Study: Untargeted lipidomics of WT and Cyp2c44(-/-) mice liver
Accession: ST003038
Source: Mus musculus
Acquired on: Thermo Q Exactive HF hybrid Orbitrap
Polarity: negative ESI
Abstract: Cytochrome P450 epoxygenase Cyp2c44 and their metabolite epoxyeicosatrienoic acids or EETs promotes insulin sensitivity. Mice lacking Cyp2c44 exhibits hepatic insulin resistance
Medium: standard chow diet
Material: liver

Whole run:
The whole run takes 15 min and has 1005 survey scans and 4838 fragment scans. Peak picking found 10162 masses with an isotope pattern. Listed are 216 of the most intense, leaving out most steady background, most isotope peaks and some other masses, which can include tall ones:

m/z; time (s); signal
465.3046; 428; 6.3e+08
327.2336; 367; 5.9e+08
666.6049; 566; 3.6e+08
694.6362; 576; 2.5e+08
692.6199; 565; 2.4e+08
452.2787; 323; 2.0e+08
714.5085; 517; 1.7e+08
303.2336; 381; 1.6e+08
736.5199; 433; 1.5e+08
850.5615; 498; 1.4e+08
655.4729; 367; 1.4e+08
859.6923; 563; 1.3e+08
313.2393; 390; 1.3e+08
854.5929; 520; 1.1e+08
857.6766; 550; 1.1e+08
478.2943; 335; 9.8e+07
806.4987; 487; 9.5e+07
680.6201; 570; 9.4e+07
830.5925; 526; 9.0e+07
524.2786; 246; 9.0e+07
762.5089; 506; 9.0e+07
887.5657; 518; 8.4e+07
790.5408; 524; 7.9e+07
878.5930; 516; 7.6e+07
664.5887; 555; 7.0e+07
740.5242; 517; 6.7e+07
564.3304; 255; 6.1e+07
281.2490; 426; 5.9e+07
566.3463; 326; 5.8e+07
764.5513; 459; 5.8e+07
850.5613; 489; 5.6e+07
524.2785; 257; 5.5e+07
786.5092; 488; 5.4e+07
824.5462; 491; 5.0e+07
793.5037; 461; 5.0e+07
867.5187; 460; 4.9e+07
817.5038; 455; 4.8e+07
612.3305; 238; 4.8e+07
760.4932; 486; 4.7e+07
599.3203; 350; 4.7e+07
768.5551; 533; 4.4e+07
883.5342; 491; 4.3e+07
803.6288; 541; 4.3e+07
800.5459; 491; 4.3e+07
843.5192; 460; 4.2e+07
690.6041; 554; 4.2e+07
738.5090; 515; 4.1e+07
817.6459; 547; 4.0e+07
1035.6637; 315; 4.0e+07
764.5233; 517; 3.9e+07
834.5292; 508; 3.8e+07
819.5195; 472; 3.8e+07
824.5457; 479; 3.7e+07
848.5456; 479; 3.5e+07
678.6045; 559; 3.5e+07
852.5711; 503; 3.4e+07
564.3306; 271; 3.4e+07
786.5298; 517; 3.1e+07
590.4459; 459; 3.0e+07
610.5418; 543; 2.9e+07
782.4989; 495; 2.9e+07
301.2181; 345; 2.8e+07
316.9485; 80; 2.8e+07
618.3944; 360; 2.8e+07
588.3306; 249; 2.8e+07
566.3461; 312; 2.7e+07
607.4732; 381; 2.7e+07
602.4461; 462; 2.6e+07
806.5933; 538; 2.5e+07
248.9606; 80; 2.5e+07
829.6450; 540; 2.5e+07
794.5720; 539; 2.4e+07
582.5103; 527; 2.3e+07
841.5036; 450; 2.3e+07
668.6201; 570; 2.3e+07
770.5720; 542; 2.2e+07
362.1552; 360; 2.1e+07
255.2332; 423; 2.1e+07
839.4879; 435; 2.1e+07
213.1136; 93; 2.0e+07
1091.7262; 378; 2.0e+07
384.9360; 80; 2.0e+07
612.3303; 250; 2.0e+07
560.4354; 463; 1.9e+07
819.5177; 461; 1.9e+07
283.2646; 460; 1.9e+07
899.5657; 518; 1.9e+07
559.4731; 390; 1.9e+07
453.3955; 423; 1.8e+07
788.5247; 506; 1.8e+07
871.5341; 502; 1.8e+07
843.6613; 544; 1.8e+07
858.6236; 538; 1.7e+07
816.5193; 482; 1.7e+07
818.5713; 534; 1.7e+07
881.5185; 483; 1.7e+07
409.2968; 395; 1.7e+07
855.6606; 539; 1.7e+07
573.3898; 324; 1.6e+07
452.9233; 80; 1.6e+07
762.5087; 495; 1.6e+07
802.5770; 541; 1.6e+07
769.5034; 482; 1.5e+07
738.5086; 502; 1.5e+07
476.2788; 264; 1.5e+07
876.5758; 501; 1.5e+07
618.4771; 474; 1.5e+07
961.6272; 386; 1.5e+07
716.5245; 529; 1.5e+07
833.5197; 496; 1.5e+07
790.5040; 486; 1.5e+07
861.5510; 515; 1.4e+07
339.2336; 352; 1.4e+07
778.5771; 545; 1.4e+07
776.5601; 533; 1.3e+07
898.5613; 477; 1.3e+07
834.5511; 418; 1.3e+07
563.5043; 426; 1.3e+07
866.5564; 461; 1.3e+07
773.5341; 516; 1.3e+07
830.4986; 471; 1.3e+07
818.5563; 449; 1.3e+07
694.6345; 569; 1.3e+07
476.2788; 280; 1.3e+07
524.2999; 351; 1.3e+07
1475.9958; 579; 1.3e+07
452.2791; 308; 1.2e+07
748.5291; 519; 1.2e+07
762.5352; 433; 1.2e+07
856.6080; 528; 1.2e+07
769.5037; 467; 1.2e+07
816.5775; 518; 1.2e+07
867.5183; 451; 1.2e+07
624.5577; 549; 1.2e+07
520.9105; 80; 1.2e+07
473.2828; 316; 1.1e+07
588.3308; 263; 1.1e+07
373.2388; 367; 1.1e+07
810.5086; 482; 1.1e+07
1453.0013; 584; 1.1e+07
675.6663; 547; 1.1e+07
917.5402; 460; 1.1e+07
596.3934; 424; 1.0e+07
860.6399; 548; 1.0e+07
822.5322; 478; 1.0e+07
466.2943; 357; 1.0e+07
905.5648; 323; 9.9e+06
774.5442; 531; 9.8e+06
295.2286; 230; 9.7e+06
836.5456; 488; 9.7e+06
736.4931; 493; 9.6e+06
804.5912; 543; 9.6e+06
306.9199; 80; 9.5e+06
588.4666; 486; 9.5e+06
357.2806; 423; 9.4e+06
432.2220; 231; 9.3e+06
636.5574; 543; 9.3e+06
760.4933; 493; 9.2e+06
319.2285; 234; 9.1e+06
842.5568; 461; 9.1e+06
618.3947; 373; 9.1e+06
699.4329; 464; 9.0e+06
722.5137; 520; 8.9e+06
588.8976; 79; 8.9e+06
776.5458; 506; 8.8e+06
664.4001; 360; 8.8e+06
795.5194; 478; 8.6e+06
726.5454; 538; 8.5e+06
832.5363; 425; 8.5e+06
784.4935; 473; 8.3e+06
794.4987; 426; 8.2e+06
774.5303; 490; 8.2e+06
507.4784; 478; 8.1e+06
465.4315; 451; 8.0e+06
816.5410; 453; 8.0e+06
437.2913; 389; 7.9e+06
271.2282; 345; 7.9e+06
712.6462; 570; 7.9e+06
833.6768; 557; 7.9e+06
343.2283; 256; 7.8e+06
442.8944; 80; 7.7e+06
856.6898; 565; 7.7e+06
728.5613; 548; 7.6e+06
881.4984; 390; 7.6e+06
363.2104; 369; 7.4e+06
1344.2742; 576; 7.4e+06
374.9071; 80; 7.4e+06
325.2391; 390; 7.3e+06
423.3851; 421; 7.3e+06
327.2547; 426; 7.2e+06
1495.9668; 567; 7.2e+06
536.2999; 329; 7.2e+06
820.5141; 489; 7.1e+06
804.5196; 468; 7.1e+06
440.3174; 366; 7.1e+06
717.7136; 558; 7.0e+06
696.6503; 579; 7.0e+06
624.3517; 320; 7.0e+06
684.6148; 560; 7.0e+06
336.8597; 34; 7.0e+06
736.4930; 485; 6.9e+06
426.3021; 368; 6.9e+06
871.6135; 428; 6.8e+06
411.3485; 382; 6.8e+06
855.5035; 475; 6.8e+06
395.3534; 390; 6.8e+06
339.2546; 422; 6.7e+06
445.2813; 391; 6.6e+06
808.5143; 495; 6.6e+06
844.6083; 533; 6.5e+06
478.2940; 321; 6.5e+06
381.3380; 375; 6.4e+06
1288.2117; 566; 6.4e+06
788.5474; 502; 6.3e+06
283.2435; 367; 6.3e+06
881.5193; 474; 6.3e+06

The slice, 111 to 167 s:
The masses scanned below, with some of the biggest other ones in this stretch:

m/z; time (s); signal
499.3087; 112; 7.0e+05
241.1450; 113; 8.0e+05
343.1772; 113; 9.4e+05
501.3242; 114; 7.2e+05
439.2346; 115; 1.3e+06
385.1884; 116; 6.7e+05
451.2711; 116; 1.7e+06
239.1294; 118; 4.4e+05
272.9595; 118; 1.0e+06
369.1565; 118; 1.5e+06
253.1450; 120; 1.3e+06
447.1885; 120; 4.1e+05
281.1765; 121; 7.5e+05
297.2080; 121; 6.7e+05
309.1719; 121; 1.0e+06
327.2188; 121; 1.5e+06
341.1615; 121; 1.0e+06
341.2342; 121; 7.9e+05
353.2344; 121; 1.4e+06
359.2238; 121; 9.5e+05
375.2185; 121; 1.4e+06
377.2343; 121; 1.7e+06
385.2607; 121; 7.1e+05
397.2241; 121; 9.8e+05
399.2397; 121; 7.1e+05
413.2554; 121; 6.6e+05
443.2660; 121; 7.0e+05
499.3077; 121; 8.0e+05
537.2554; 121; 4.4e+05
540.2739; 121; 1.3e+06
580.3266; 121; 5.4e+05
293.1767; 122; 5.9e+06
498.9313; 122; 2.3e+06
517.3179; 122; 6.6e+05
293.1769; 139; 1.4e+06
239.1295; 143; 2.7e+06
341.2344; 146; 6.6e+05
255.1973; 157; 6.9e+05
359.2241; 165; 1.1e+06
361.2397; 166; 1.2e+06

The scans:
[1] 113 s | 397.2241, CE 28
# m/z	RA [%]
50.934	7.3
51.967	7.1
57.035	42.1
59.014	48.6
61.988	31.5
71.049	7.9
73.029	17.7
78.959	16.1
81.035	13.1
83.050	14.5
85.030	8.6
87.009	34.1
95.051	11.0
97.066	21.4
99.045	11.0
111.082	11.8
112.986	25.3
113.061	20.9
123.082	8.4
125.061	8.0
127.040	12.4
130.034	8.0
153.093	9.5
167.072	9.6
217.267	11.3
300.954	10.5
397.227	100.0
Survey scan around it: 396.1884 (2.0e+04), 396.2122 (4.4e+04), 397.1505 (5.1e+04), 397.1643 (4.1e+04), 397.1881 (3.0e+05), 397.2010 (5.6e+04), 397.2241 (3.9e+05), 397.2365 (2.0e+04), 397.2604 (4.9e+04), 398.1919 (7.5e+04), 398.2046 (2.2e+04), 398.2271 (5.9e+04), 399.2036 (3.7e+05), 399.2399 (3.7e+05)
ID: Fragments with one fitting formula: 167.072 C9H11O3-, 153.093 C9H13O2-, 127.040 C6H7O3-, 125.061 C7H9O2-, 123.082 C8H11O-, 113.061 C6H9O2-, 111.082 C7H11O-, 99.045 C5H7O2-, 97.066 C6H9O-, 95.051 C6H7O-, 87.009 C3H3O3-, 85.030 C4H5O2-, 83.050 C5H7O-, 81.035 C5H5O-, 59.014 C2H3O2-, 57.035 C3H5O-. The spectrum may be mixed.

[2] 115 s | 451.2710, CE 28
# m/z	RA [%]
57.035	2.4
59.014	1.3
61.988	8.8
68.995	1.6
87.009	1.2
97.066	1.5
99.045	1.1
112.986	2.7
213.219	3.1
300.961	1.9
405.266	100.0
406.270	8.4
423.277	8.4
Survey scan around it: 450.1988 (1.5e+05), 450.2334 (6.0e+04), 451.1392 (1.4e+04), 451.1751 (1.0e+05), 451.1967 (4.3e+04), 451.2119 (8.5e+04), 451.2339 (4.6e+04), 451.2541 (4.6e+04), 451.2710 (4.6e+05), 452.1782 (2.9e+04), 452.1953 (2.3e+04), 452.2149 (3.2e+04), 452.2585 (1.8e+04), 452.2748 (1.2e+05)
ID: Composition C25H39O7-; not identified further. Likely class: Steroids and steroid derivatives.
Fragment ions: 405.266 C24H37O5- (CH2O2 lost); 423.277 C24H39O6- (CO lost)

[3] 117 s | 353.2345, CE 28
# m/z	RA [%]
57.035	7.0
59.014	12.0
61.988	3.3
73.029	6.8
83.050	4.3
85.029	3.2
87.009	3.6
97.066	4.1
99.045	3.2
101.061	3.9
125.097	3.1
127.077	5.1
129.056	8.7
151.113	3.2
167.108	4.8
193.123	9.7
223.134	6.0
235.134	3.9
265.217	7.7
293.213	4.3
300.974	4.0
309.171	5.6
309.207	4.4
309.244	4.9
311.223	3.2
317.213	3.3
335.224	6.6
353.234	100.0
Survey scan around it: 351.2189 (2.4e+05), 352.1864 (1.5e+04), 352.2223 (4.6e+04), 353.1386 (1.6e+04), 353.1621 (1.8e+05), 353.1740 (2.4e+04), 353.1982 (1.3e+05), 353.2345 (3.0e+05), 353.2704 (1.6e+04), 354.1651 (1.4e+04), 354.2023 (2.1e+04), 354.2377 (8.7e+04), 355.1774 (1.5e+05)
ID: Tentative composition C20H33O5-. The spectrum may be mixed.
Fragment ions: 57.035 C3H5O-; 59.014 C2H3O2-; 73.029 C3H5O2-; 83.050 C5H7O-; 85.029 C4H5O2-; 87.009 C3H3O3-; 97.066 C6H9O-; 99.045 C5H7O2-; 101.061 C5H9O2-; 125.097 C8H13O-; 127.077 C7H11O2-; 129.056 C6H9O3-; 151.113 C10H15O-; 167.108 C10H15O2- (C10H18O3 lost); 193.123 C12H17O2- (C8H16O3 lost); 223.134 C13H19O3- (C7H14O2 lost); 235.134 C14H19O3- (C6H14O2 lost); 265.217 C17H29O2- (C3H4O3 lost); 293.213 C18H29O3- (C2H4O2 lost); 309.171 C17H25O5- (C3H8 lost); 309.207 C18H29O4- (C2H4O lost); 309.244 C19H33O3- (CO2 lost); 311.223 C18H31O4- (C2H2O lost); 317.213 C20H29O3- (2 H2O lost); 335.224 C20H31O4- (H2O lost); 353.234 C20H33O5- precursor

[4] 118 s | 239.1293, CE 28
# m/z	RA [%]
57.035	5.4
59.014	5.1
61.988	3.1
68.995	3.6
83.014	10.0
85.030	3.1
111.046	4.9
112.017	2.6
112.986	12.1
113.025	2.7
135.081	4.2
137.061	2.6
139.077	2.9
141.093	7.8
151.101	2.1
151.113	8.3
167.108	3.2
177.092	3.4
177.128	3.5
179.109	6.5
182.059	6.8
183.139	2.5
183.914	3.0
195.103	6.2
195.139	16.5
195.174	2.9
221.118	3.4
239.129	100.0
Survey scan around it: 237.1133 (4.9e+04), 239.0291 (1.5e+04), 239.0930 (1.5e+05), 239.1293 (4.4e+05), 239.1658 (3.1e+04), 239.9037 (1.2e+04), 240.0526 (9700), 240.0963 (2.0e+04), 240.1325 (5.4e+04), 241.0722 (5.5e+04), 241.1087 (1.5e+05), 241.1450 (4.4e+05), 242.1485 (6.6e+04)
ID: Composition C13H19O4-; not identified further. This ion alone may not settle the call.
Fragment ions: 57.035 C3H5O- (C10H14O3 lost); 59.014 C2H3O2- (C11H16O2 lost); 83.014 C4H3O2- (C9H16O2 lost); 85.030 C4H5O2- (C9H14O2 lost); 111.046 C6H7O2- (C7H12O2 lost); 112.017 C5H4O3-•; 113.025 C5H5O3- (C8H14O lost); 135.081 C9H11O- (C4H8O3 lost); 137.061 C8H9O2- (C5H10O2 lost); 139.077 C8H11O2- (C5H8O2 lost); 141.093 C8H13O2- (C5H6O2 lost); 151.113 C10H15O- (C3H4O3 lost); 167.108 C10H15O2- (C3H4O2 lost); 177.092 C11H13O2- (C2H6O2 lost); 177.128 C12H17O- (CH2O3 lost); 179.109 C11H15O2- (C2H4O2 lost); 182.059 C9H10O4-•; 183.139 C11H19O2- (C2O2 lost); 195.103 C11H15O3- (C2H4O lost); 195.139 C12H19O2- (CO2 lost); 221.118 C13H17O3- (H2O lost); 239.129 C13H19O4- precursor

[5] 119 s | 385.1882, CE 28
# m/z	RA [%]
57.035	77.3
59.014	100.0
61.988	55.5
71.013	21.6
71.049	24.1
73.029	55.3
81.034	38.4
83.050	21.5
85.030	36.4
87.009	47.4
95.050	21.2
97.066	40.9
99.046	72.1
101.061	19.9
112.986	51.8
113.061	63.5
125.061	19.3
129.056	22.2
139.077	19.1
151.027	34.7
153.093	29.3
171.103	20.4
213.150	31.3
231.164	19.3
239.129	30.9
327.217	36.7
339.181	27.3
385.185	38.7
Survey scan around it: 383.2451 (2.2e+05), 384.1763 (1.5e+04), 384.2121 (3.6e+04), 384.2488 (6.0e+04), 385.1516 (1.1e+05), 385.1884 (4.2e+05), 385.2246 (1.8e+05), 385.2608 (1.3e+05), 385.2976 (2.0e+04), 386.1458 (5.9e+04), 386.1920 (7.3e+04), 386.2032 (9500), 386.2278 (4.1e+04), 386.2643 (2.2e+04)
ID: Tentative composition C19H29O8-. This ion alone may not settle the call. The spectrum may be mixed.
Fragment ions: 57.035 C3H5O-; 59.014 C2H3O2-; 71.013 C3H3O2-; 71.049 C4H7O-; 73.029 C3H5O2-; 81.034 C5H5O-; 83.050 C5H7O-; 85.030 C4H5O2-; 87.009 C3H3O3-; 95.050 C6H7O-; 97.066 C6H9O-; 99.046 C5H7O2-; 101.061 C5H9O2-; 113.061 C6H9O2-; 125.061 C7H9O2-; 129.056 C6H9O3-; 139.077 C8H11O2-; 153.093 C9H13O2-; 171.103 C9H15O3-; 213.150 C12H21O3- (C7H8O5 lost); 239.129 C13H19O4- (C6H10O4 lost); 339.181 C18H27O6- (CH2O2 lost); 385.185 C19H29O8- precursor

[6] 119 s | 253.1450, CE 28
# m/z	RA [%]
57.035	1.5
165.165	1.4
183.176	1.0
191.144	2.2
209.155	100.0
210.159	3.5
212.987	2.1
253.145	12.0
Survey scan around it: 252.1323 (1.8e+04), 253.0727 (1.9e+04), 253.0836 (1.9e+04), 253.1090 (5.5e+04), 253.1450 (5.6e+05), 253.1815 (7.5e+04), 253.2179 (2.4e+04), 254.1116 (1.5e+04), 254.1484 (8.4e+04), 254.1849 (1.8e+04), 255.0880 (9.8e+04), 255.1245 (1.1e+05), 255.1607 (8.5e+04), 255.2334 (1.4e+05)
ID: [M-H]- of C14H22O4, probably C=C1C(=O)OC(CCCCCCCC)C1C(=O)O.
Ranked candidates for C14H22O4 [M-H]-: C=C1C(=O)OC(CCCCCCCC)C1C(=O)O 81%; not listed 19%
Fragment ions: 209.155 C13H21O2- (CO2 lost); 253.145 C14H21O4- precursor

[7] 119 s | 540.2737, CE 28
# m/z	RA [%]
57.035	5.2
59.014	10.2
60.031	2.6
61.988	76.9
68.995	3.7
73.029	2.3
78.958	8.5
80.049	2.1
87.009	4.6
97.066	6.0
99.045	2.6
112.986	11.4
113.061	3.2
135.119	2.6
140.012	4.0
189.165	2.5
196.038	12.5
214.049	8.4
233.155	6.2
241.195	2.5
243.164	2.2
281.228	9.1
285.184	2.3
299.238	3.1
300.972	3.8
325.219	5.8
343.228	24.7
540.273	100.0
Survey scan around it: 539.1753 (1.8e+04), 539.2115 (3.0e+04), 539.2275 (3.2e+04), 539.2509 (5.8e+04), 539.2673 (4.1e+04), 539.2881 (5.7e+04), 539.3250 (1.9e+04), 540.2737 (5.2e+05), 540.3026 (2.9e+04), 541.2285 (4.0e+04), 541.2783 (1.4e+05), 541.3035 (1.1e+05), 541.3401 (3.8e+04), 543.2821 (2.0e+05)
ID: Tentative composition C27H43NO8P-. This spectrum alone may not be enough to confirm it.
Fragment ions: 57.035 C3H5O-; 59.014 C2H3O2-; 78.958 O3P-; 87.009 C3H3O3-; 97.066 C6H9O-; 113.061 C6H9O2-; 140.012 C2H7NO4P-; 196.038 C5H11NO5P-; 214.049 C5H13NO6P-; 233.155 C15H21O2-; 281.228 C21H29-; 325.219 C22H29O2-; 343.228 C22H31O3- (C5H12NO5P lost); 540.273 C27H43NO8P- precursor

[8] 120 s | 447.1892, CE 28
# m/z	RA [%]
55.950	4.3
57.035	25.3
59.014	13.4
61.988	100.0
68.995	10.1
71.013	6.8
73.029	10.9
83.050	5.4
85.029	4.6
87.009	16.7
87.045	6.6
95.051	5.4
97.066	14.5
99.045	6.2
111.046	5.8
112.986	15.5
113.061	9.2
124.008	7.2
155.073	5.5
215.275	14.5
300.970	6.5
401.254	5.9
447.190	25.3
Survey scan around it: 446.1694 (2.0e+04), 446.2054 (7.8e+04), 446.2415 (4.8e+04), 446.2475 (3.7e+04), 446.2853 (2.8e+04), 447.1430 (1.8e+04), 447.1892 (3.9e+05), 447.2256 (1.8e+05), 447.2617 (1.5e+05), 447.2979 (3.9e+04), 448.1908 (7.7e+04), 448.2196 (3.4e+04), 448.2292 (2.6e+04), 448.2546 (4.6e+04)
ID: Fragments with one fitting formula: 113.061 C6H9O2-, 99.045 C5H7O2-, 97.066 C6H9O-, 95.051 C6H7O-, 87.045 C4H7O2-, 87.009 C3H3O3-, 83.050 C5H7O-, 71.013 C3H3O2-, 59.014 C2H3O2-, 57.035 C3H5O-.

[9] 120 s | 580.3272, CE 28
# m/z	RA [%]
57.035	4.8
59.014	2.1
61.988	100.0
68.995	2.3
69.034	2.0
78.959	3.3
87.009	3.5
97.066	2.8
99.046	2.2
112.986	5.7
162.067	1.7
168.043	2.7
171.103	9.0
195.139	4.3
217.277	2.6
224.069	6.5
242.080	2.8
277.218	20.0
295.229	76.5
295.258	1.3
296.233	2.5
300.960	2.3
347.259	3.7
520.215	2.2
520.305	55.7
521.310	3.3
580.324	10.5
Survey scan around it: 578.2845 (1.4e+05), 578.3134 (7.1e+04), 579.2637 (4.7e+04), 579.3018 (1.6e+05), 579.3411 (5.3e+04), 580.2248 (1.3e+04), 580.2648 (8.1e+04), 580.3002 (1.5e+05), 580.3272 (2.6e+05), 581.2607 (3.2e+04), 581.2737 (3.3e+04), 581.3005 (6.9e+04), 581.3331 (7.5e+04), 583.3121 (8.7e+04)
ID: Composition C27H51NO10P-; not identified further. Likely class: Glycerophospholipids.
Fragment ions: 57.035 C3H5O-; 171.103 C9H15O3-; 195.139 C12H19O2-; 224.069 C7H15NO5P-; 277.218 C18H29O2-; 295.229 C18H31O3-; 520.305 C25H47NO8P- (C2H4O2 lost); 580.324 C27H51NO10P- precursor

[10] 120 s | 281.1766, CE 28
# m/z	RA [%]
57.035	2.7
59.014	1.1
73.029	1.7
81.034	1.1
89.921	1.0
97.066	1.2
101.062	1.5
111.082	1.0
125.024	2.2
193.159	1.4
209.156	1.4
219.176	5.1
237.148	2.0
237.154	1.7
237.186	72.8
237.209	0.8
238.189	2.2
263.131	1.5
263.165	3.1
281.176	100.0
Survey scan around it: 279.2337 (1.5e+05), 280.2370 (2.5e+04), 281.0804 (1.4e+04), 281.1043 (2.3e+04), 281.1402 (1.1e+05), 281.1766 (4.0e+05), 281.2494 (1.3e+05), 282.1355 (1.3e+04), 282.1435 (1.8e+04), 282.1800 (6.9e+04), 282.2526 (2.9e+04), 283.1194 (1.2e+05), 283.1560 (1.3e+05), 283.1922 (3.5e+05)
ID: Likely formula C16H26O4 ([M-H]-, ion C16H25O4-).
Fragment ions: 219.176 C15H23O- (CH2O3 lost); 237.186 C15H25O2- (CO2 lost); 263.165 C16H23O3- (H2O lost); 281.176 C16H25O4- precursor

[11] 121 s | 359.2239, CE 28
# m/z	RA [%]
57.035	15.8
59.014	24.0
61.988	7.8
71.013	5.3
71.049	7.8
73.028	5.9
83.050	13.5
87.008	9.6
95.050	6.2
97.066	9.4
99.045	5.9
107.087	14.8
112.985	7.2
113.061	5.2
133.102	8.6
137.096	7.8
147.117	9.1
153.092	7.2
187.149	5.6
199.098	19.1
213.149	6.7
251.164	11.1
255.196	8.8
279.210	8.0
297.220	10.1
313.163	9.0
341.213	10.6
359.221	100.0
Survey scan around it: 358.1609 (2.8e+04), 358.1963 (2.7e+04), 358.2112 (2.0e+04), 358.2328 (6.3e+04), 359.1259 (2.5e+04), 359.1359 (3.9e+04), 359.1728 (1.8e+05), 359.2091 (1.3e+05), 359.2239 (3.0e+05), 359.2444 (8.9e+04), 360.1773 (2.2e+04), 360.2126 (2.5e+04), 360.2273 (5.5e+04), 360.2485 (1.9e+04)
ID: Precursor loses H2O to 341.213. Fragments with one fitting formula: 133.102 C10H13-, 107.087 C8H11-, 99.045 C5H7O2-, 97.066 C6H9O-, 95.050 C6H7O-, 87.008 C3H3O3-, 83.050 C5H7O-, 59.014 C2H3O2-, 57.035 C3H5O-. The spectrum may be mixed.

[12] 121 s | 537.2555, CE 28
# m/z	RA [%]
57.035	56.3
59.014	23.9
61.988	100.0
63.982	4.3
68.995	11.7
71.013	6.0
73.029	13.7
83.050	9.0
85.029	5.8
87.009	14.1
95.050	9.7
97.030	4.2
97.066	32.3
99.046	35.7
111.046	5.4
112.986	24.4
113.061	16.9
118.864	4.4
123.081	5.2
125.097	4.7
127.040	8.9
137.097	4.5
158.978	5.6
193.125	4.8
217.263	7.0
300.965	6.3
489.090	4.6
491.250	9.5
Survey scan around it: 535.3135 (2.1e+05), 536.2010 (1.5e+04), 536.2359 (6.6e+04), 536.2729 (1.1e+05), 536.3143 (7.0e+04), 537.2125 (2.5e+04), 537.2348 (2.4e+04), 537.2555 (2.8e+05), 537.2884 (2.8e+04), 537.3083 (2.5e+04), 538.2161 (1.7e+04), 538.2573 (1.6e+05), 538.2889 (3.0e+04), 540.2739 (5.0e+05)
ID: Fragments with one fitting formula: 127.040 C6H7O3-, 113.061 C6H9O2-, 111.046 C6H7O2-, 99.046 C5H7O2-, 97.066 C6H9O-, 95.050 C6H7O-, 87.009 C3H3O3-, 85.029 C4H5O2-, 71.013 C3H3O2-, 59.014 C2H3O2-, 57.035 C3H5O-.

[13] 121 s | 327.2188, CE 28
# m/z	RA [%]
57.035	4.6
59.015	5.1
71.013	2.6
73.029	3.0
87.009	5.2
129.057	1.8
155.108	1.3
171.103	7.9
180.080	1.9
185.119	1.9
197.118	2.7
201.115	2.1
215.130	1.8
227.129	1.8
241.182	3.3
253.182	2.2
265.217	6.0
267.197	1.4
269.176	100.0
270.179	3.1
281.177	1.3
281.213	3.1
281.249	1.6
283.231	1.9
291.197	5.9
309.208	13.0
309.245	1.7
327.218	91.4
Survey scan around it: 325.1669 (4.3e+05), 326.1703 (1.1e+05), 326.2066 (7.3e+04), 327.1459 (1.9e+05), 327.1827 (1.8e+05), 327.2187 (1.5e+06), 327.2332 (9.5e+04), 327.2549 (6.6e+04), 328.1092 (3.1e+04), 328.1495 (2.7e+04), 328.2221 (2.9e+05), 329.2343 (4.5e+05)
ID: Tentative composition C18H31O5-.
Fragment ions: 57.035 C3H5O-; 59.015 C2H3O2-; 87.009 C3H3O3-; 171.103 C9H15O3- (C9H16O2 lost); 265.217 C17H29O2- (CH2O3 lost); 269.176 C15H25O4- (C3H6O lost); 291.197 C18H27O3- (2 H2O lost); 309.208 C18H29O4- (H2O lost); 327.218 C18H31O5- precursor

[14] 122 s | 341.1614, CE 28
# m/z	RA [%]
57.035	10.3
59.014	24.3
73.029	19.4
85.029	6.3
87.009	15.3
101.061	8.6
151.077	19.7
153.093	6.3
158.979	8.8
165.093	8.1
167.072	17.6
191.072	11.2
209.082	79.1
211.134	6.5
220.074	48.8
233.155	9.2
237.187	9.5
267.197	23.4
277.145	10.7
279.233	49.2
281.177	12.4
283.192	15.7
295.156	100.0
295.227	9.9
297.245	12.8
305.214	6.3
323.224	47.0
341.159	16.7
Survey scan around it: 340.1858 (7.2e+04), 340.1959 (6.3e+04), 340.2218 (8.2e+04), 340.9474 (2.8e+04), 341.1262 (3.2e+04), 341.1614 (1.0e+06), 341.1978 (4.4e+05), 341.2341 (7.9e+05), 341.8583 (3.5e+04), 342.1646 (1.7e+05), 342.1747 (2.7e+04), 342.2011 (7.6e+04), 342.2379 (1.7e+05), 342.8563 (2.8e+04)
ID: Composition C17H25O7-; not identified further.
Fragment ions: 57.035 C3H5O-; 59.014 C2H3O2-; 73.029 C3H5O2-; 85.029 C4H5O2-; 87.009 C3H3O3-; 101.061 C5H9O2-; 151.077 C9H11O2- (C8H14O5 lost); 153.093 C9H13O2- (C8H12O5 lost); 165.093 C10H13O2- (C7H12O5 lost); 167.072 C9H11O3- (C8H14O4 lost); 191.072 C11H11O3- (C6H14O4 lost); 209.082 C11H13O4- (C6H12O3 lost); 211.134 C12H19O3- (C5H6O4 lost); 220.074 C12H12O4-•; 233.155 C15H21O2- (C2H4O5 lost); 277.145 C16H21O4- (CH2O2 + H2O lost); 295.156 C16H23O5- (CH2O2 lost); 341.159 C17H25O7- precursor

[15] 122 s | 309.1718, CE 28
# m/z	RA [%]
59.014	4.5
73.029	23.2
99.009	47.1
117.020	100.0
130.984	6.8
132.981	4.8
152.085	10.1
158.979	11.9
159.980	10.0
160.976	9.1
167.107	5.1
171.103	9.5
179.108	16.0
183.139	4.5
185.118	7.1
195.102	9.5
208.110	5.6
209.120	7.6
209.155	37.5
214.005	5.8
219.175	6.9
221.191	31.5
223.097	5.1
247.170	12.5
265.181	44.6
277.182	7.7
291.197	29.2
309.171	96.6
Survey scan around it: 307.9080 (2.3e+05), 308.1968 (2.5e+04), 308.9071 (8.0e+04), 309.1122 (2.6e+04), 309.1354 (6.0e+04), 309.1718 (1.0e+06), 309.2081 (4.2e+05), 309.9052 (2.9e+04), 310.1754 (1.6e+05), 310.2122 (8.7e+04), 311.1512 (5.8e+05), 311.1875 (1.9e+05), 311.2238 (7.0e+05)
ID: Tentative composition C17H25O5-.
Fragment ions: 59.014 C2H3O2-; 73.029 C3H5O2-; 99.009 C4H3O3-; 117.020 C4H5O4- (C13H20O lost); 152.085 C9H12O2-•; 167.107 C10H15O2- (C7H10O3 lost); 171.103 C9H15O3- (C8H10O2 lost); 179.108 C11H15O2- (C6H10O3 lost); 183.139 C11H19O2- (C6H6O3 lost); 185.118 C10H17O3- (C7H8O2 lost); 195.102 C11H15O3- (C6H10O2 lost); 209.155 C13H21O2- (C4H4O3 lost); 219.175 C15H23O- (C2H2O4 lost); 221.191 C15H25O- (C2O4 lost); 223.097 C12H15O4- (C5H10O lost); 247.170 C16H23O2- (CH2O3 lost); 265.181 C16H25O3- (CO2 lost); 309.171 C17H25O5- precursor

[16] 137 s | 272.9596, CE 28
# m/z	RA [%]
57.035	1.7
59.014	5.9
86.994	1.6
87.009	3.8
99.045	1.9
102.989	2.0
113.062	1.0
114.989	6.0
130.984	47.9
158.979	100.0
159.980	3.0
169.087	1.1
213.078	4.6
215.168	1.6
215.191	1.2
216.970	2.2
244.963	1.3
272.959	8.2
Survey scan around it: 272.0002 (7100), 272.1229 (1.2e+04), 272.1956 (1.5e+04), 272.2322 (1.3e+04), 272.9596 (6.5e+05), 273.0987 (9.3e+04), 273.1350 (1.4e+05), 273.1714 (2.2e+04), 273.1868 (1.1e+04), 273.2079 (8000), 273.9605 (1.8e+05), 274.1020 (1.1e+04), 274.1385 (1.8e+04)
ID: Likely inorganic or metal-containing ion.

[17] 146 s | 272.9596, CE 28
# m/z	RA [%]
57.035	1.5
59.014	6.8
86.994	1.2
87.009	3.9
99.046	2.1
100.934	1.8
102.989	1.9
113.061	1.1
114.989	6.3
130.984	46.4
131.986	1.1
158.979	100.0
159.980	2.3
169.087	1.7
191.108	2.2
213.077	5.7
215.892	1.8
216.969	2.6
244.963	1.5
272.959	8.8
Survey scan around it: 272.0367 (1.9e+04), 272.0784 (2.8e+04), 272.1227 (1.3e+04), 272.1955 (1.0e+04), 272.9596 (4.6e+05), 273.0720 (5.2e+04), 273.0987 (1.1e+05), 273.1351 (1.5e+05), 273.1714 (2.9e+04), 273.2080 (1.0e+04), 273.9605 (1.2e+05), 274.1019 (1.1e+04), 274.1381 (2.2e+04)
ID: Likely inorganic or metal-containing ion. A better scan would help confirm this.

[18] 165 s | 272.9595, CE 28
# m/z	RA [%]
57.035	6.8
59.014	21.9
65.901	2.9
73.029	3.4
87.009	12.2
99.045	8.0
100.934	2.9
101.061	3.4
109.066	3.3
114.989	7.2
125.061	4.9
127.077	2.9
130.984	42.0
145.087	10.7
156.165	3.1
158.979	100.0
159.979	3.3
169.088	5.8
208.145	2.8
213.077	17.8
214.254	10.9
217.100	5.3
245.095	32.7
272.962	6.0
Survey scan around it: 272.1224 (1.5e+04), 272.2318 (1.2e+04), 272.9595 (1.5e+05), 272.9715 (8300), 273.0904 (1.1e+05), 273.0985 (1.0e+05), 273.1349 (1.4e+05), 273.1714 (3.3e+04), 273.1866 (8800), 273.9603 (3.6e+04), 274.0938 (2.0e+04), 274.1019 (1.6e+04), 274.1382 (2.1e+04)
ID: Fragments with one fitting formula: 59.014 C2H3O2-, 57.035 C3H5O-. The spectrum may be mixed.

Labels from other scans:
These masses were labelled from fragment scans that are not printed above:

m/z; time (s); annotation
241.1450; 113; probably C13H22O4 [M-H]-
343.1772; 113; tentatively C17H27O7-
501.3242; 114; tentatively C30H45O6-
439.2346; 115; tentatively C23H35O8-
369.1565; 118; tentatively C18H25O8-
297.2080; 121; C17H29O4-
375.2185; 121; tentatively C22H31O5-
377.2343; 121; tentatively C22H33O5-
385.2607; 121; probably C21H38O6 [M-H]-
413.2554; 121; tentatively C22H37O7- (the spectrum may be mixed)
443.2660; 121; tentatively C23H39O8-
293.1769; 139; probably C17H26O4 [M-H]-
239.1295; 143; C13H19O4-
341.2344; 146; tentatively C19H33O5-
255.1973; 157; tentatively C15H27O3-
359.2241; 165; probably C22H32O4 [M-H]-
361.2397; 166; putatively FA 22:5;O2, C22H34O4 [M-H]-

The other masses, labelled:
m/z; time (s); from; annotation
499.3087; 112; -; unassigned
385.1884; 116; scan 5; tentatively C19H29O8- (the spectrum may be mixed)
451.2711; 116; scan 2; C25H39O7-
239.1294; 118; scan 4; probably C13H19O4-
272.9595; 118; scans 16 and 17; probably an inorganic or metal-containing ion
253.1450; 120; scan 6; likely C=C1C(=O)OC(CCCCCCCC)C1C(=O)O, C14H22O4 [M-H]-
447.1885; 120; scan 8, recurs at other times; unassigned (perhaps background, or a peak's tail)
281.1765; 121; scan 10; probably C16H26O4 [M-H]-
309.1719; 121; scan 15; tentatively C17H25O5-
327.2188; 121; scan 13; tentatively C18H31O5-
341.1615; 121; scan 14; C17H25O7-
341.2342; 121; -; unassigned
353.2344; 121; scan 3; tentatively C20H33O5- (the spectrum may be mixed)
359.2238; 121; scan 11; unassigned
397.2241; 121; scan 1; unassigned
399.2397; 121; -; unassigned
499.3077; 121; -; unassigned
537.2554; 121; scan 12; unassigned
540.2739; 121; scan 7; tentatively C27H43NO8P-
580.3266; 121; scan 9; C27H51NO10P-
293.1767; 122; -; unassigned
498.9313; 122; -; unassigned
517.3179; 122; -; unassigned